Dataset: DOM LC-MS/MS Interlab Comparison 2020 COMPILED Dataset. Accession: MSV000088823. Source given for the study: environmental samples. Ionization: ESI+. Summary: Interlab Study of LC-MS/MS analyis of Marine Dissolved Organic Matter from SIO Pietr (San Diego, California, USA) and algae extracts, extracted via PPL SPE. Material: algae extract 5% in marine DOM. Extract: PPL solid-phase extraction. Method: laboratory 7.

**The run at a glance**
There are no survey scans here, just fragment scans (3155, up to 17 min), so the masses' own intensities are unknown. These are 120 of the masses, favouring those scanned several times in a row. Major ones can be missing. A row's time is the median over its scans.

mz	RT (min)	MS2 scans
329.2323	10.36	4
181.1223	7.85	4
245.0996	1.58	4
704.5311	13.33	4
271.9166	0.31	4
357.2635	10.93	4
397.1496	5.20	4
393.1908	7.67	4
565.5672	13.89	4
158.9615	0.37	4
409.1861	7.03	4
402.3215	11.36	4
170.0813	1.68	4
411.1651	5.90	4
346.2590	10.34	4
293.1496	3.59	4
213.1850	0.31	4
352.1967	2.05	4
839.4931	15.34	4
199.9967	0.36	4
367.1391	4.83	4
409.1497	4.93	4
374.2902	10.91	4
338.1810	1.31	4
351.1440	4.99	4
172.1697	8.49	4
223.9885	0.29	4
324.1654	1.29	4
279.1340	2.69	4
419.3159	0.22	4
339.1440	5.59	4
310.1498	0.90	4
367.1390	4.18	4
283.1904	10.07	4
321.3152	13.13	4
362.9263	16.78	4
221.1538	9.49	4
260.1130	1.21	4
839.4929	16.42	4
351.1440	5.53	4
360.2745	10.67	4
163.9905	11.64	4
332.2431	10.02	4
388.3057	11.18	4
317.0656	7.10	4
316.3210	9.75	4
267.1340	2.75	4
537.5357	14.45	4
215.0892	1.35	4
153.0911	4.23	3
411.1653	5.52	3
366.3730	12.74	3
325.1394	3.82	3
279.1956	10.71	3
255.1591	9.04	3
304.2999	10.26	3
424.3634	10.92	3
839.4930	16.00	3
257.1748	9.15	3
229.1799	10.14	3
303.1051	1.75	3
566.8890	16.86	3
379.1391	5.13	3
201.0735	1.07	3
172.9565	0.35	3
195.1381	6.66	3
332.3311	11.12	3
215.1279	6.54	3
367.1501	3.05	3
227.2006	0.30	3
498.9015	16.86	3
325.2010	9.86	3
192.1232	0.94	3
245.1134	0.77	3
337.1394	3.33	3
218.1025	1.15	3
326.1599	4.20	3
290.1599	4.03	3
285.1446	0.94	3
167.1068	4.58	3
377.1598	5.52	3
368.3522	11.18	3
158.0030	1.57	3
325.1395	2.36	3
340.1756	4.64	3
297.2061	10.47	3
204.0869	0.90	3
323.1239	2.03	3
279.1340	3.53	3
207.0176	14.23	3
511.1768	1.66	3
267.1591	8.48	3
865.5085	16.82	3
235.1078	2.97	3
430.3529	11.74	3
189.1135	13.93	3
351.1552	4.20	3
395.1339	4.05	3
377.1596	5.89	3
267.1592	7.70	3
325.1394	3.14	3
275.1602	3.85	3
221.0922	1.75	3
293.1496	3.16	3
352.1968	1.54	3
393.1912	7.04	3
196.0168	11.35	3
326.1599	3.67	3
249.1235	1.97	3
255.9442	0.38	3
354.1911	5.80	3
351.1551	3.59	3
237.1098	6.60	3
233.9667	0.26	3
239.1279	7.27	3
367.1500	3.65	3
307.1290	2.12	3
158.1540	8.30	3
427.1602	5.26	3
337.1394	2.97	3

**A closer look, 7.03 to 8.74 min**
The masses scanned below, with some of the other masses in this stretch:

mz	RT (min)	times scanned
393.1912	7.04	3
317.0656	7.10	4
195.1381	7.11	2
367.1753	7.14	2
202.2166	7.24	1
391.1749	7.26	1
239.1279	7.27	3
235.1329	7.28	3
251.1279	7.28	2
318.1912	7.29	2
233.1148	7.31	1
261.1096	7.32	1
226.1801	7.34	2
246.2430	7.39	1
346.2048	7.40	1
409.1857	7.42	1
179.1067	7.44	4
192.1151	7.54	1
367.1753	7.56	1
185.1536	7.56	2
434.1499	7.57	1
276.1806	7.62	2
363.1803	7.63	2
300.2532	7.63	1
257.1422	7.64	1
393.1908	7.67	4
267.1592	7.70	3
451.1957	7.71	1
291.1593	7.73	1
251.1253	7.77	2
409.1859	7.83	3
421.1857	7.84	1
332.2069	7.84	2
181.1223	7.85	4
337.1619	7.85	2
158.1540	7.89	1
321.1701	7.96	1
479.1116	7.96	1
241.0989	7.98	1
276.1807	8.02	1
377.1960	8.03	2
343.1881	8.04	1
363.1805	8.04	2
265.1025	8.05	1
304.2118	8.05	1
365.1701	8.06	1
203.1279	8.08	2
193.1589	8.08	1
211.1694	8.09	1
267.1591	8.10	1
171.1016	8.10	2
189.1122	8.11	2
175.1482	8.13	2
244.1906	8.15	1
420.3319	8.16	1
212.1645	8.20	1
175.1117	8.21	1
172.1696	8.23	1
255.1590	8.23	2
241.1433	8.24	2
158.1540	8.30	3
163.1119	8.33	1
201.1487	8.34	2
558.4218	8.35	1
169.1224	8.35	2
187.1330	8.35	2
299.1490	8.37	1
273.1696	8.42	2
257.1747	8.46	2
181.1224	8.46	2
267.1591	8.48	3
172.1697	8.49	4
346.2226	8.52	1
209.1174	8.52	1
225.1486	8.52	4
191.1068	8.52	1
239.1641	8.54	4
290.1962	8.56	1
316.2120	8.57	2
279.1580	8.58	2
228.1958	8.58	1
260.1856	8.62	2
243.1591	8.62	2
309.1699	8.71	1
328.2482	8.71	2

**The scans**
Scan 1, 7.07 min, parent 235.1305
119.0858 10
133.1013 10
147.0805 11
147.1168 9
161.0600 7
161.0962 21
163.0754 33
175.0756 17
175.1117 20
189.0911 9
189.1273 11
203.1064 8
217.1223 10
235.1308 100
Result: Likely formula C12H20O3 ([M+Na]+, ion C12H20NaO3+). This ion alone may not settle the call.
Fragment ions:
  119.0858 = C9H11+
  133.1013 = C10H13+
  147.0805 = C10H11O+
  147.1168 = C11H15+
  161.0962 = C11H13O+
  175.1117 = C12H15O+
  235.1308 = precursor

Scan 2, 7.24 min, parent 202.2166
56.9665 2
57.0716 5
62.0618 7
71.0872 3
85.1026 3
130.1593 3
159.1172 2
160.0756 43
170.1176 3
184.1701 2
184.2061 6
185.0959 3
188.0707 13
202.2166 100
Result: Tentative composition C12H28NO+.

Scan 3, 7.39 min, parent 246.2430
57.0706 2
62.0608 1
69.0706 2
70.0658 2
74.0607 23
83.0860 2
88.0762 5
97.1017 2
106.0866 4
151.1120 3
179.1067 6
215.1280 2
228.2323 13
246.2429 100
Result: Likely formula C14H31NO2 ([M+H]+, ion C14H32NO2+). Class: Organonitrogen compounds.
Fragment ions:
  57.0706 = C4H9+
  62.0608 = C2H8NO+
  69.0706 = C5H9+
  70.0658 = C4H8N+
  74.0607 = C3H8NO+
  83.0860 = C6H11+
  88.0762 = C4H10NO+
  97.1017 = C7H13+
  106.0866 = C4H12NO2+
  228.2323 = C14H30NO+
  246.2429 = precursor
Ranked candidates for C14H31NO2 [M+H]+:
  2-(2-hydroxyethylamino)dodecan-1-ol, CCCCCCCCCCC(CO)NCCO 34%
  1-(2-hydroxyethylamino)dodecan-2-ol, CCCCCCCCCCC(O)CNCCO 9%
  none of these 57%

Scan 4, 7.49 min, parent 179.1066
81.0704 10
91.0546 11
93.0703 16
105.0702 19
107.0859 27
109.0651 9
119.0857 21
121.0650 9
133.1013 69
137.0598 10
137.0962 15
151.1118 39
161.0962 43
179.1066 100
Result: Level 3: related to the [M+H-2H2O]+ ion of Dihydrojasmonic Acid, CCCCCC1C(=O)CCC1CC(=O)O, with +O -CH2 (+1.9793 Da). (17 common, 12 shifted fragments) That gives C11H15O2+. Treat the relationship as a lead only.
Fragment ions:
  81.0704 = C6H9+
  91.0546 = C7H7+
  93.0703 = C7H9+
  105.0702 = C8H9+
  107.0859 = C8H11+
  109.0651 = C7H9O+
  119.0857 = C9H11+
  121.0650 = C8H9O+
  133.1013 = C10H13+
  137.0598 = C8H9O2+
  137.0962 = C9H13O+
  151.1118 = C10H15O+
  161.0962 = C11H13O+
  179.1066 = precursor

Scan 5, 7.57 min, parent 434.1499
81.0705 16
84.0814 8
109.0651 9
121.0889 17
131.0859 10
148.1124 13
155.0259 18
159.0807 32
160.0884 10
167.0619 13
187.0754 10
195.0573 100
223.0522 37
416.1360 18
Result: Formula C17H17F2N9O3 ([M+H]+), rings plus double bonds: 13. No structure assigned.
Fragment ions:
  81.0705 = C6H9+
  84.0814 = C5H10N+
  109.0651 = C7H9O+
  131.0859 = C10H11+
  148.1124 = C10H14N+
  160.0884 = C6H11FN3O+
  223.0522 = C10H8FN2O3+

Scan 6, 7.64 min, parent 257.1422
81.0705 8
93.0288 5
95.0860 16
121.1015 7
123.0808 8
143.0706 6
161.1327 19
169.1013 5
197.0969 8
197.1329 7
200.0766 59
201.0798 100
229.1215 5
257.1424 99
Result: Mass differences fit C4H8 to 201.0798. Fragments with one fitting formula: 161.1327 C12H17+, 123.0808 C8H11O+, 121.1015 C9H13+, 95.0860 C7H11+, 81.0705 C6H9+.

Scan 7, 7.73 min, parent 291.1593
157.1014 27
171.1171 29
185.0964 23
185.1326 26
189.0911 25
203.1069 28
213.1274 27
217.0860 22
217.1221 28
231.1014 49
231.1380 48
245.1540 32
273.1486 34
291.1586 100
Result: Ion formula C17H23O4+; adduct and structure open.
Fragment ions:
  157.1014 = C12H13+
  171.1171 = C13H15+
  185.0964 = C13H13O+
  185.1326 = C14H17+
  189.0911 = C12H13O2+
  203.1069 = C13H15O2+
  213.1274 = C15H17O+
  217.0860 = C13H13O3+
  217.1221 = C14H17O2+
  231.1014 = C14H15O3+
  231.1380 = C15H19O2+
  245.1540 = C16H21O2+
  273.1486 = C17H21O3+
  291.1586 = precursor

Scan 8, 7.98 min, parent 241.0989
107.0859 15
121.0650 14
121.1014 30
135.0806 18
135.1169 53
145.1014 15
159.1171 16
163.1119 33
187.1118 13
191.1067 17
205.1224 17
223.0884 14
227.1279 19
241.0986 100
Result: Ion formula C13H18ClO2+; adduct and structure open.
Fragment ions:
  107.0859 = C8H11+
  121.0650 = C8H9O+
  121.1014 = C9H13+
  135.0806 = C9H11O+
  135.1169 = C10H15+
  145.1014 = C11H13+
  159.1171 = C12H15+
  163.1119 = C11H15O+
  187.1118 = C13H15O+
  191.1067 = C12H15O2+
  205.1224 = C13H17O2+
  223.0884 = C13H16ClO+
  241.0986 = precursor

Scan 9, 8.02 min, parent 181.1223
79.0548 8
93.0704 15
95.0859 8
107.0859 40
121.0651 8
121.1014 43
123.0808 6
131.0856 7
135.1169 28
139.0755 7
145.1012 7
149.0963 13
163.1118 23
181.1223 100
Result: Ion formula C11H17O2+; adduct and structure open. Class: Benzofurans.
Fragment ions:
  79.0548 = C6H7+
  93.0704 = C7H9+
  95.0859 = C7H11+
  107.0859 = C8H11+
  121.0651 = C8H9O+
  121.1014 = C9H13+
  123.0808 = C8H11O+
  131.0856 = C10H11+
  135.1169 = C10H15+
  139.0755 = C8H11O2+
  145.1012 = C11H13+
  149.0963 = C10H13O+
  163.1118 = C11H15O+
  181.1223 = precursor

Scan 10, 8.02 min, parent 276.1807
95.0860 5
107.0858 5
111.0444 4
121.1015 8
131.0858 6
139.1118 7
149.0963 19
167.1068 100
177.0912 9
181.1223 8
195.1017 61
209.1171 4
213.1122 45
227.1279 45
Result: Likely formula C13H22O5 ([M+NH4]+, ion C13H26NO5+).
Fragment ions:
  95.0860 = C7H11+
  107.0858 = C8H11+
  121.1015 = C9H13+
  131.0858 = C10H11+
  139.1118 = C9H15O+
  149.0963 = C10H13O+
  167.1068 = C10H15O2+
  177.0912 = C11H13O2+
  181.1223 = C11H17O2+
  195.1017 = C11H15O3+
  209.1171 = C12H17O3+
  213.1122 = C11H17O4+
  227.1279 = C12H19O4+
Ranked candidates for C13H22O5 [M+NH4]+:
  dimethyl 4-oxoundecanedioate, COC(=O)CCCCCCC(=O)CCC(=O)OC 43%
  dimethyl 6-oxoundecanedioate, COC(=O)CCCCC(=O)CCCCC(=O)OC 9%
  dimethyl 5-oxoundecanedioate, COC(=O)CCCCCC(=O)CCCC(=O)OC 6%
  dimethyl 2-(4-oxobutyl)heptanedioate, COC(=O)CCCCC(CCCC=O)C(=O)OC 6%
  none of these 36%

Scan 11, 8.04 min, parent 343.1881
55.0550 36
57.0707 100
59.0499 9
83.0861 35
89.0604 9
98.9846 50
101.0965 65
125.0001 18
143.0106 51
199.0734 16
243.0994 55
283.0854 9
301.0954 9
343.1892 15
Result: Likely formula C14H31O7P ([M+H]+, ion C14H32O7P+). Class: Organic phosphoric acids and derivatives.
Fragment ions:
  55.0550 = C4H7+
  57.0707 = C4H9+
  59.0499 = C3H7O+
  83.0861 = C6H11+
  89.0604 = C4H9O2+
  98.9846 = H4O4P+
  101.0965 = C6H13O+
  125.0001 = C2H6O4P+
  143.0106 = C2H8O5P+
  199.0734 = C6H16O5P+
  243.0994 = C8H20O6P+
  343.1892 = precursor

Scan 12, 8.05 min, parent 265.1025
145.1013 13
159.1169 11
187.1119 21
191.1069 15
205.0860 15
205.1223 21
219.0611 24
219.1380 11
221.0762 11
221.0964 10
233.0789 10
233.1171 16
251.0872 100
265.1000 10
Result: Mass differences fit C2H6O to 219.0611. Fragments with one fitting formula: 159.1169 C12H15+, 145.1013 C11H13+.

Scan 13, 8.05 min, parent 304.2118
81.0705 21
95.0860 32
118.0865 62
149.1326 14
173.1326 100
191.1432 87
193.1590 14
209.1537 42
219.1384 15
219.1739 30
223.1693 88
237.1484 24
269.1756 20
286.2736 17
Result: Ion formula C15H30NO5+; adduct and structure open.
Fragment ions:
  81.0705 = C6H9+
  95.0860 = C7H11+
  149.1326 = C11H17+
  173.1326 = C13H17+
  191.1432 = C13H19O+
  193.1590 = C13H21O+
  209.1537 = C13H21O2+
  219.1384 = C14H19O2+
  223.1693 = C14H23O2+
  237.1484 = C14H21O3+
  269.1756 = C15H25O4+

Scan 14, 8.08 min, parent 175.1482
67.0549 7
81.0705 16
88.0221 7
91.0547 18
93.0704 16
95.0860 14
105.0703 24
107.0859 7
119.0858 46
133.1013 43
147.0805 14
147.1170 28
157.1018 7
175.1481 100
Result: Ion formula C13H19+; adduct and structure open. May be an in-source fragment.
Fragment ions:
  67.0549 = C5H7+
  81.0705 = C6H9+
  91.0547 = C7H7+
  93.0704 = C7H9+
  95.0860 = C7H11+
  105.0703 = C8H9+
  107.0859 = C8H11+
  119.0858 = C9H11+
  133.1013 = C10H13+
  147.1170 = C11H15+
  175.1481 = precursor

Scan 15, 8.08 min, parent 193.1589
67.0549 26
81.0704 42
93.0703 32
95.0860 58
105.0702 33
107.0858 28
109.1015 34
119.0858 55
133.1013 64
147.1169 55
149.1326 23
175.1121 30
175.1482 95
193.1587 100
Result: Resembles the [M+H-2H2O]+ spectrum of 12-Hydroxy lauric acid (O=C(O)CCCCCCCCCCCO, m/z 181.1587); the precursor differs by +C. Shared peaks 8, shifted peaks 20. Ion formula C13H21O+. The scaffold is a hypothesis.
Fragment ions:
  67.0549 = C5H7+
  81.0704 = C6H9+
  93.0703 = C7H9+
  95.0860 = C7H11+
  105.0702 = C8H9+
  107.0858 = C8H11+
  109.1015 = C8H13+
  119.0858 = C9H11+
  133.1013 = C10H13+
  147.1169 = C11H15+
  149.1326 = C11H17+
  175.1482 = C13H19+
  193.1587 = precursor

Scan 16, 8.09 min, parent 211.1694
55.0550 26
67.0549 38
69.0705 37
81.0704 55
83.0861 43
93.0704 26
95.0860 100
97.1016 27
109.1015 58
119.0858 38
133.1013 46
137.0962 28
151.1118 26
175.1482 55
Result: Likely the lipid FA 13:1;O (C13H24O3, [M+H-H2O]+).
Fragment ions:
  55.0550 = C4H7+
  67.0549 = C5H7+
  69.0705 = C5H9+
  81.0704 = C6H9+
  83.0861 = C6H11+
  93.0704 = C7H9+
  95.0860 = C7H11+
  97.1016 = C7H13+
  109.1015 = C8H13+
  133.1013 = C10H13+
  137.0962 = C9H13O+
  151.1118 = C10H15O+
  175.1482 = C13H19+

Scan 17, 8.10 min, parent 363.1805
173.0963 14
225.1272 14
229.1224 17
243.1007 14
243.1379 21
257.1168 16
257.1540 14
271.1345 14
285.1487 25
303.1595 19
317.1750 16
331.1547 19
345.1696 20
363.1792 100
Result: Likely formula C20H26O6 ([M+H]+, ion C20H27O6+).
Fragment ions:
  173.0963 = C12H13O+
  225.1272 = C16H17O+
  229.1224 = C15H17O2+
  243.1379 = C16H19O2+
  257.1540 = C17H21O2+
  271.1345 = C17H19O3+
  285.1487 = C18H21O3+
  303.1595 = C18H23O4+
  317.1750 = C19H25O4+
  331.1547 = C19H23O5+
  363.1792 = precursor

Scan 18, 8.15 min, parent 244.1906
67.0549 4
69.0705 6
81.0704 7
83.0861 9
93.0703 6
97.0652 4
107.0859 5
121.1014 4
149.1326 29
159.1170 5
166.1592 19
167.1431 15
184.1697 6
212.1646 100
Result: Likely formula C13H25NO3 ([M+H]+, ion C13H26NO3+).
Fragment ions:
  67.0549 = C5H7+
  69.0705 = C5H9+
  81.0704 = C6H9+
  83.0861 = C6H11+
  93.0703 = C7H9+
  97.0652 = C6H9O+
  107.0859 = C8H11+
  149.1326 = C11H17+
  159.1170 = C12H15+
  166.1592 = C11H20N+
  167.1431 = C11H19O+
  184.1697 = C11H22NO+
  212.1646 = C12H22NO2+

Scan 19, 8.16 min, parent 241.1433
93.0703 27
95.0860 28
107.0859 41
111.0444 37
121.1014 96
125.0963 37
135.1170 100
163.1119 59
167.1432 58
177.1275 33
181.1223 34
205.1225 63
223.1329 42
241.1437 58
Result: Ion formula C13H21O4+; adduct and structure open.
Fragment ions:
  93.0703 = C7H9+
  95.0860 = C7H11+
  107.0859 = C8H11+
  111.0444 = C6H7O2+
  121.1014 = C9H13+
  125.0963 = C8H13O+
  135.1170 = C10H15+
  163.1119 = C11H15O+
  167.1432 = C11H19O+
  177.1275 = C12H17O+
  181.1223 = C11H17O2+
  205.1225 = C13H17O2+
  223.1329 = C13H19O3+
  241.1437 = precursor

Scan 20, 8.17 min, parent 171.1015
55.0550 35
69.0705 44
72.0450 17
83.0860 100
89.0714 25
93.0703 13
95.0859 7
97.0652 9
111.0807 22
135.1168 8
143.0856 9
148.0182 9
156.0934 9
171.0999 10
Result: Ion formula C9H15O3+; adduct and structure open.
Fragment ions:
  55.0550 = C4H7+
  69.0705 = C5H9+
  83.0860 = C6H11+
  93.0703 = C7H9+
  95.0859 = C7H11+
  97.0652 = C6H9O+
  111.0807 = C7H11O+

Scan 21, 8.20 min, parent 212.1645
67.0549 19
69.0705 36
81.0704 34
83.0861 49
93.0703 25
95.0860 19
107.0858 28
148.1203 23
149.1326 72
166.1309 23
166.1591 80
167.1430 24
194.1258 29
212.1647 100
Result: Ion formula C12H22NO2+; adduct and structure open.
Fragment ions:
  67.0549 = C5H7+
  69.0705 = C5H9+
  81.0704 = C6H9+
  83.0861 = C6H11+
  93.0703 = C7H9+
  95.0860 = C7H11+
  107.0858 = C8H11+
  149.1326 = C11H17+
  166.1591 = C11H20N+
  167.1430 = C11H19O+
  212.1647 = precursor

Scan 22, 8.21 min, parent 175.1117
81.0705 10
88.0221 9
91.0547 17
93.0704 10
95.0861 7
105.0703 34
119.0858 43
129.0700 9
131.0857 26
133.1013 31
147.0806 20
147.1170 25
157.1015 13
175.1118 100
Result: Ion formula C12H15O+; adduct and structure open.
Fragment ions:
  81.0705 = C6H9+
  91.0547 = C7H7+
  93.0704 = C7H9+
  95.0861 = C7H11+
  105.0703 = C8H9+
  119.0858 = C9H11+
  129.0700 = C10H9+
  131.0857 = C10H11+
  133.1013 = C10H13+
  147.0806 = C10H11O+
  147.1170 = C11H15+
  157.1015 = C12H13+
  175.1118 = precursor

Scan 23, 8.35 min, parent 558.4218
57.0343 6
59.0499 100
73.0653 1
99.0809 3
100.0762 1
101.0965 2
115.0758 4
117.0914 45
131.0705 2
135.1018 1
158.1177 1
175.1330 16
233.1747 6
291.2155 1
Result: PPG (9), CC(O)COC(C)COC(C)COC(C)COC(C)COC(C)COC(C)COC(C)COC(C)CO; C27H56O10, [M+NH4]+. No standard was run. Class: Organooxygen compounds.
Fragment ions:
  57.0343 = C3H5O+
  59.0499 = C3H7O+
  115.0758 = C6H11O2+
  117.0914 = C6H13O2+
  175.1330 = C9H19O3+
  233.1747 = C12H25O4+
Ranked candidates for C27H56O10 [M+NH4]+:
  PPG (9), CC(O)COC(C)COC(C)COC(C)COC(C)COC(C)COC(C)COC(C)COC(C)CO 97%
  none of these 3%

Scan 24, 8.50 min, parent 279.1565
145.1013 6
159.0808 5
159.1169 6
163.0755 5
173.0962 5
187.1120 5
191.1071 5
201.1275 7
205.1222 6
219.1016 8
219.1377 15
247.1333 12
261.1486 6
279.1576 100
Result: Ion formula C14H24NaO4+; adduct and structure open. This ion alone may not settle the call.
Fragment ions:
  145.1013 = C11H13+
  159.0808 = C11H11O+
  159.1169 = C12H15+
  173.0962 = C12H13O+
  187.1120 = C13H15O+
  191.1071 = C12H15O2+
  201.1275 = C14H17O+
  205.1222 = C13H17O2+
  219.1377 = C14H19O2+
  279.1576 = precursor

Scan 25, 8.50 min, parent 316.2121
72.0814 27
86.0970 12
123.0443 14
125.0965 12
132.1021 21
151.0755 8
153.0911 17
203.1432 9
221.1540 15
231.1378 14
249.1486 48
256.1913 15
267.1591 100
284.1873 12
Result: Ion formula C16H30NO5+; adduct and structure open.
Fragment ions:
  72.0814 = C4H10N+
  86.0970 = C5H12N+
  123.0443 = C7H7O2+
  125.0965 = C8H13O+
  132.1021 = C6H14NO2+
  151.0755 = C9H11O2+
  153.0911 = C9H13O2+
  203.1432 = C14H19O+
  221.1540 = C14H21O2+
  231.1378 = C15H19O2+
  249.1486 = C15H21O3+
  256.1913 = C14H26NO3+
  267.1591 = C15H23O4+
  284.1873 = C15H26NO4+

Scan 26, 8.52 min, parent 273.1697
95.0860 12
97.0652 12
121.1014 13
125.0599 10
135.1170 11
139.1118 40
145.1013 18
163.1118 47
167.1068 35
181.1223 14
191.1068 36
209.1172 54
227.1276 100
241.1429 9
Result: Likely formula C14H24O5 ([M+H]+, ion C14H25O5+).
Fragment ions:
  95.0860 = C7H11+
  97.0652 = C6H9O+
  121.1014 = C9H13+
  125.0599 = C7H9O2+
  135.1170 = C10H15+
  139.1118 = C9H15O+
  145.1013 = C11H13+
  163.1118 = C11H15O+
  167.1068 = C10H15O2+
  181.1223 = C11H17O2+
  191.1068 = C12H15O2+
  209.1172 = C12H17O3+
  227.1276 = C12H19O4+

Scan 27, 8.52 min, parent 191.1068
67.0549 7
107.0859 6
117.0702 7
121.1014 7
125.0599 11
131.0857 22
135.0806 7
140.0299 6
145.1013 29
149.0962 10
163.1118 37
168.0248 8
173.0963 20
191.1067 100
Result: Ion formula C12H15O2+; adduct and structure open.
Fragment ions:
  67.0549 = C5H7+
  107.0859 = C8H11+
  117.0702 = C9H9+
  121.1014 = C9H13+
  125.0599 = C7H9O2+
  131.0857 = C10H11+
  135.0806 = C9H11O+
  145.1013 = C11H13+
  149.0962 = C10H13O+
  163.1118 = C11H15O+
  173.0963 = C12H13O+
  191.1067 = precursor

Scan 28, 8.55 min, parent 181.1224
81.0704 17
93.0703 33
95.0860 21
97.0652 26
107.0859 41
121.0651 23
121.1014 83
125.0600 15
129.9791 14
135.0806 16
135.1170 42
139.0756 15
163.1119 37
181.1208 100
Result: Formula C11H16O2, ion [M+H]+. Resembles Dihydroactinidiolide (CC1(C)CCCC2(C)OC(=O)C=C12) but not peak for peak; possibly an isomer.
Fragment ions:
  81.0704 = C6H9+
  93.0703 = C7H9+
  95.0860 = C7H11+
  97.0652 = C6H9O+
  107.0859 = C8H11+
  121.0651 = C8H9O+
  121.1014 = C9H13+
  125.0600 = C7H9O2+
  135.1170 = C10H15+
  139.0756 = C8H11O2+
  163.1119 = C11H15O+
  181.1208 = precursor

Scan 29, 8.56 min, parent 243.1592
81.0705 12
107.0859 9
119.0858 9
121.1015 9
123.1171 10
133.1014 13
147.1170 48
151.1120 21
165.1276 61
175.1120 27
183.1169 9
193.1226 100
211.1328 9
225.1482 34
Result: Ion formula C13H23O4+; adduct and structure open.
Fragment ions:
  81.0705 = C6H9+
  107.0859 = C8H11+
  119.0858 = C9H11+
  121.1015 = C9H13+
  123.1171 = C9H15+
  133.1014 = C10H13+
  147.1170 = C11H15+
  151.1120 = C10H15O+
  165.1276 = C11H17O+
  175.1120 = C12H15O+
  193.1226 = C12H17O2+
  211.1328 = C12H19O3+

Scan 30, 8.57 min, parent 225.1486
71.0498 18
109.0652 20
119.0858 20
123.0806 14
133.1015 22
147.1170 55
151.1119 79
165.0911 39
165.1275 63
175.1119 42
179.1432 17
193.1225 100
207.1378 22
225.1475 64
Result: Putatively Methyl jasmonate (C13H20O3, [M+H]+): COC(=O)CC1CCC(=O)C1CC=CCC.
Fragment ions:
  109.0652 = C7H9O+
  119.0858 = C9H11+
  123.0806 = C8H11O+
  133.1015 = C10H13+
  147.1170 = C11H15+
  151.1119 = C10H15O+ from *C1CCC(=O)C1CC=CCC
  165.0911 = C10H13O2+
  165.1275 = C11H17O+ from *CC1CCC(=O)C1CC=CCC
  175.1119 = C12H15O+
  193.1225 = C12H17O2+
  207.1378 = C13H19O2+
  225.1475 = precursor

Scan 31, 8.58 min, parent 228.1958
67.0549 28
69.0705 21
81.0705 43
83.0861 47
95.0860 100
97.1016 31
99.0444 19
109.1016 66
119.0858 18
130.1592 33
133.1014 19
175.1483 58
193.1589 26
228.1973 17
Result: Ion formula C13H26NO2+; adduct and structure open. Class: Fatty Acyls.
Fragment ions:
  67.0549 = C5H7+
  69.0705 = C5H9+
  81.0705 = C6H9+
  83.0861 = C6H11+
  95.0860 = C7H11+
  97.1016 = C7H13+
  99.0444 = C5H7O2+
  109.1016 = C8H13+
  119.0858 = C9H11+
  130.1592 = C8H20N+
  133.1014 = C10H13+
  175.1483 = C13H19+
  193.1589 = C13H21O+
  228.1973 = precursor

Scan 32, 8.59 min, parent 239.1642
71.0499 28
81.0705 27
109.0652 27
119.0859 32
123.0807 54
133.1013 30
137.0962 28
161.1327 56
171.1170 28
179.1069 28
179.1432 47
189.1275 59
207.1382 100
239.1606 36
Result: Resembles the [M+H]+ spectrum of Methyl jasmonate (CCC=CCC1C(=O)CCC1CC(=O)OC, m/z 225.1485); the precursor differs by +CH2. (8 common, 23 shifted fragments) So [M+H]+ of C14H22O3. The scaffold is a hypothesis.
Fragment ions:
  71.0499 = C4H7O+
  81.0705 = C6H9+
  109.0652 = C7H9O+
  119.0859 = C9H11+
  123.0807 = C8H11O+
  133.1013 = C10H13+
  137.0962 = C9H13O+
  161.1327 = C12H17+
  179.1069 = C11H15O2+
  179.1432 = C12H19O+
  189.1275 = C13H17O+
  207.1382 = C13H19O2+

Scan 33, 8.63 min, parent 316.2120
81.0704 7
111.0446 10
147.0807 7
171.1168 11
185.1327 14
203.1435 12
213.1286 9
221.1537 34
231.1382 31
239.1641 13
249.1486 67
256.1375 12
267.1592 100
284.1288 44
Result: Likely formula C16H26O5 ([M+NH4]+, ion C16H30NO5+).
Fragment ions:
  81.0704 = C6H9+
  111.0446 = C6H7O2+
  147.0807 = C10H11O+
  171.1168 = C13H15+
  185.1327 = C14H17+
  203.1435 = C14H19O+
  213.1286 = C15H17O+
  221.1537 = C14H21O2+
  231.1382 = C15H19O2+
  239.1641 = C14H23O3+
  249.1486 = C15H21O3+
  267.1592 = C15H23O4+

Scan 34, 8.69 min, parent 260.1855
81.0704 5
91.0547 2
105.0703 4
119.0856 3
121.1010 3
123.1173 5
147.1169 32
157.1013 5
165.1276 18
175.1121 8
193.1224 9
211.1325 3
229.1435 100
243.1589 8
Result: Ion formula C13H26NO4+; adduct and structure open.
Fragment ions:
  81.0704 = C6H9+
  123.1173 = C9H15+
  147.1169 = C11H15+
  157.1013 = C12H13+
  165.1276 = C11H17O+
  175.1121 = C12H15O+
  193.1224 = C12H17O2+
  229.1435 = C12H21O4+

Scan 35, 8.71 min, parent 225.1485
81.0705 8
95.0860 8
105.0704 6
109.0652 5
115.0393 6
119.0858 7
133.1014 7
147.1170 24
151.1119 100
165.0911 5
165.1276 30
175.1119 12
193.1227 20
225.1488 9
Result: Likely formula C13H20O3 ([M+H]+, ion C13H21O3+).
Fragment ions:
  81.0705 = C6H9+
  95.0860 = C7H11+
  105.0704 = C8H9+
  109.0652 = C7H9O+
  115.0393 = C5H7O3+
  119.0858 = C9H11+
  133.1014 = C10H13+
  147.1170 = C11H15+
  151.1119 = C10H15O+
  165.0911 = C10H13O2+
  165.1276 = C11H17O+
  175.1119 = C12H15O+
  193.1227 = C12H17O2+
  225.1488 = precursor

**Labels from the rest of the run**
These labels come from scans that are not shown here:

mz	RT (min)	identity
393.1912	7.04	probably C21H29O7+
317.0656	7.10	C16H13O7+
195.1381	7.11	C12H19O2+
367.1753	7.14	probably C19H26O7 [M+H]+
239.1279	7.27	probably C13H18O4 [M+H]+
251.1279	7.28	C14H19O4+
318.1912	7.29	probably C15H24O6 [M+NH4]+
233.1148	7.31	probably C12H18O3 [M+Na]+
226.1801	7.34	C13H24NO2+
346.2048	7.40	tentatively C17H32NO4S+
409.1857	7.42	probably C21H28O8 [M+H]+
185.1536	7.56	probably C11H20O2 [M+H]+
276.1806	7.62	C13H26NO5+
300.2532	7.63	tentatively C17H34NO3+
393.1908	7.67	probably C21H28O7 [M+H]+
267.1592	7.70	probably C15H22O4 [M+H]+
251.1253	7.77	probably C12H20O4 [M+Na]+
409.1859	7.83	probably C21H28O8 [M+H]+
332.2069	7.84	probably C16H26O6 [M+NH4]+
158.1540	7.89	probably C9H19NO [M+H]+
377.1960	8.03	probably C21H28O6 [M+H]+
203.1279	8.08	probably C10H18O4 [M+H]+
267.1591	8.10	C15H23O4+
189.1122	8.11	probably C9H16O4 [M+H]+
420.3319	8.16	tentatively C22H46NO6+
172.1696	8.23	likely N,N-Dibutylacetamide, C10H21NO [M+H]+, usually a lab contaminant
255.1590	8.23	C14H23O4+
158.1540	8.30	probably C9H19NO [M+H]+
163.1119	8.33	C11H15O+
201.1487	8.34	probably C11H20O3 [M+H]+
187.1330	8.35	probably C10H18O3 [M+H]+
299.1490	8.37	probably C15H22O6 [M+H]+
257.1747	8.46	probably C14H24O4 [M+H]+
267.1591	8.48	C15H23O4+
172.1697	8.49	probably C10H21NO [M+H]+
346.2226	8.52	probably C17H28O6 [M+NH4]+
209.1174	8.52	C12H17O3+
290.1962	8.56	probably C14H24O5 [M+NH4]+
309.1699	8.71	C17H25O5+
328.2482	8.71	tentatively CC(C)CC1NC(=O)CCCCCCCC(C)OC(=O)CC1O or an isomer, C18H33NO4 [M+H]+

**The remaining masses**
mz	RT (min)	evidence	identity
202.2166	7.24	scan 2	tentatively C12H28NO+
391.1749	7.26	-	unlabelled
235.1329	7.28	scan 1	probably C12H20O3 [M+Na]+
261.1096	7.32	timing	probably [M+Na]+ of the molecule that gives 239.1279 (C13H18O4)
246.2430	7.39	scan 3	probably C14H31NO2 [M+H]+
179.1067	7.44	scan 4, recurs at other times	C11H15O2+ (perhaps background, or a peak's tail)
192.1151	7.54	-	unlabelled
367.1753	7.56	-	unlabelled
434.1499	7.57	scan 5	probably C17H17F2N9O3 [M+H]+
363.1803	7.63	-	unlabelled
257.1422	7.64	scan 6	unlabelled
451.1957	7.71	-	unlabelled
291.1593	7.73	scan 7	C17H23O4+
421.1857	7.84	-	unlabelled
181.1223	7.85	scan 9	C11H17O2+
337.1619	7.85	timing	probably [M+Na]+ of the molecule that gives 332.2069 (C16H26O6)
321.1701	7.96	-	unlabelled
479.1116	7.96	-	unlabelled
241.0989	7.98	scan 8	C13H18ClO2+
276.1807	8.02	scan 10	probably C13H22O5 [M+NH4]+
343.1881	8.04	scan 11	probably C14H31O7P [M+H]+
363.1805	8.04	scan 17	probably C20H26O6 [M+H]+
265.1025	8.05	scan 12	unlabelled
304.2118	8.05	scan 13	C15H30NO5+
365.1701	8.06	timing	probably [M+Na]+ of the molecule that gives 343.1881 (C14H31O7P)
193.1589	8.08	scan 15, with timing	probably [M+H-2H2O]+ of the molecule that gives 211.1694 (likely FA 13:1;O)
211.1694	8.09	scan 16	likely FA 13:1;O, C13H24O3 [M+H-H2O]+
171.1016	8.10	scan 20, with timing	probably [M+H-H2O]+ of the molecule that gives 189.1122 (C9H16O4)
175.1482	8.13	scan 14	C13H19+
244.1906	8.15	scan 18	probably C13H25NO3 [M+H]+
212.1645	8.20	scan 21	C12H22NO2+
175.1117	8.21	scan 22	C12H15O+
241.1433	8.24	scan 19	C13H21O4+
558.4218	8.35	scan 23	PPG (9), C27H56O10 [M+NH4]+, usually a lab contaminant
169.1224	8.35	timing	probably [M+H-H2O]+ of the molecule that gives 187.1330 (C10H18O3)
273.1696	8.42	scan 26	probably C14H24O5 [M+H]+
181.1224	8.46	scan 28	tentatively Dihydroactinidiolide or an isomer, C11H16O2 [M+H]+
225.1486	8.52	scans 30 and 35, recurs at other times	putatively Methyl jasmonate, C13H20O3 [M+H]+ (perhaps background, or a peak's tail)
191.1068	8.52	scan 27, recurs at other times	C12H15O2+ (perhaps background, or a peak's tail)
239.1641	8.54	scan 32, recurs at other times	probably C14H22O3 [M+H]+ (perhaps background, or a peak's tail)
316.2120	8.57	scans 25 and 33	probably C16H26O5 [M+NH4]+
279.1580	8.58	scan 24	probably C14H24NaO4+
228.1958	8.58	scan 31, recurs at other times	C13H26NO2+ (perhaps background, or a peak's tail)
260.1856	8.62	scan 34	C13H26NO4+
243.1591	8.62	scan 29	C13H23O4+

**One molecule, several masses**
- At 7.27 min, 2 masses probably come from one molecule, C13H18O4: 239.1279 [M+H]+ and 261.1096 [M+Na]+.
- At 7.84 min, 2 masses probably come from one molecule, C16H26O6: 332.2069 [M+NH4]+ and 337.1619 [M+Na]+.
- At 8.04 min, 2 masses probably come from one molecule, C14H31O7P: 343.1881 [M+H]+ and 365.1701 [M+Na]+.
- At 8.09 min, 2 masses probably come from one molecule, likely FA 13:1;O (C13H24O3): 211.1694 [M+H-H2O]+ and 193.1589 [M+H-2H2O]+.
- At 8.11 min, 2 masses probably come from one molecule, C9H16O4: 189.1122 [M+H]+ and 171.1016 [M+H-H2O]+.
- At 8.35 min, 2 masses probably come from one molecule, C10H18O3: 187.1330 [M+H]+ and 169.1224 [M+H-H2O]+.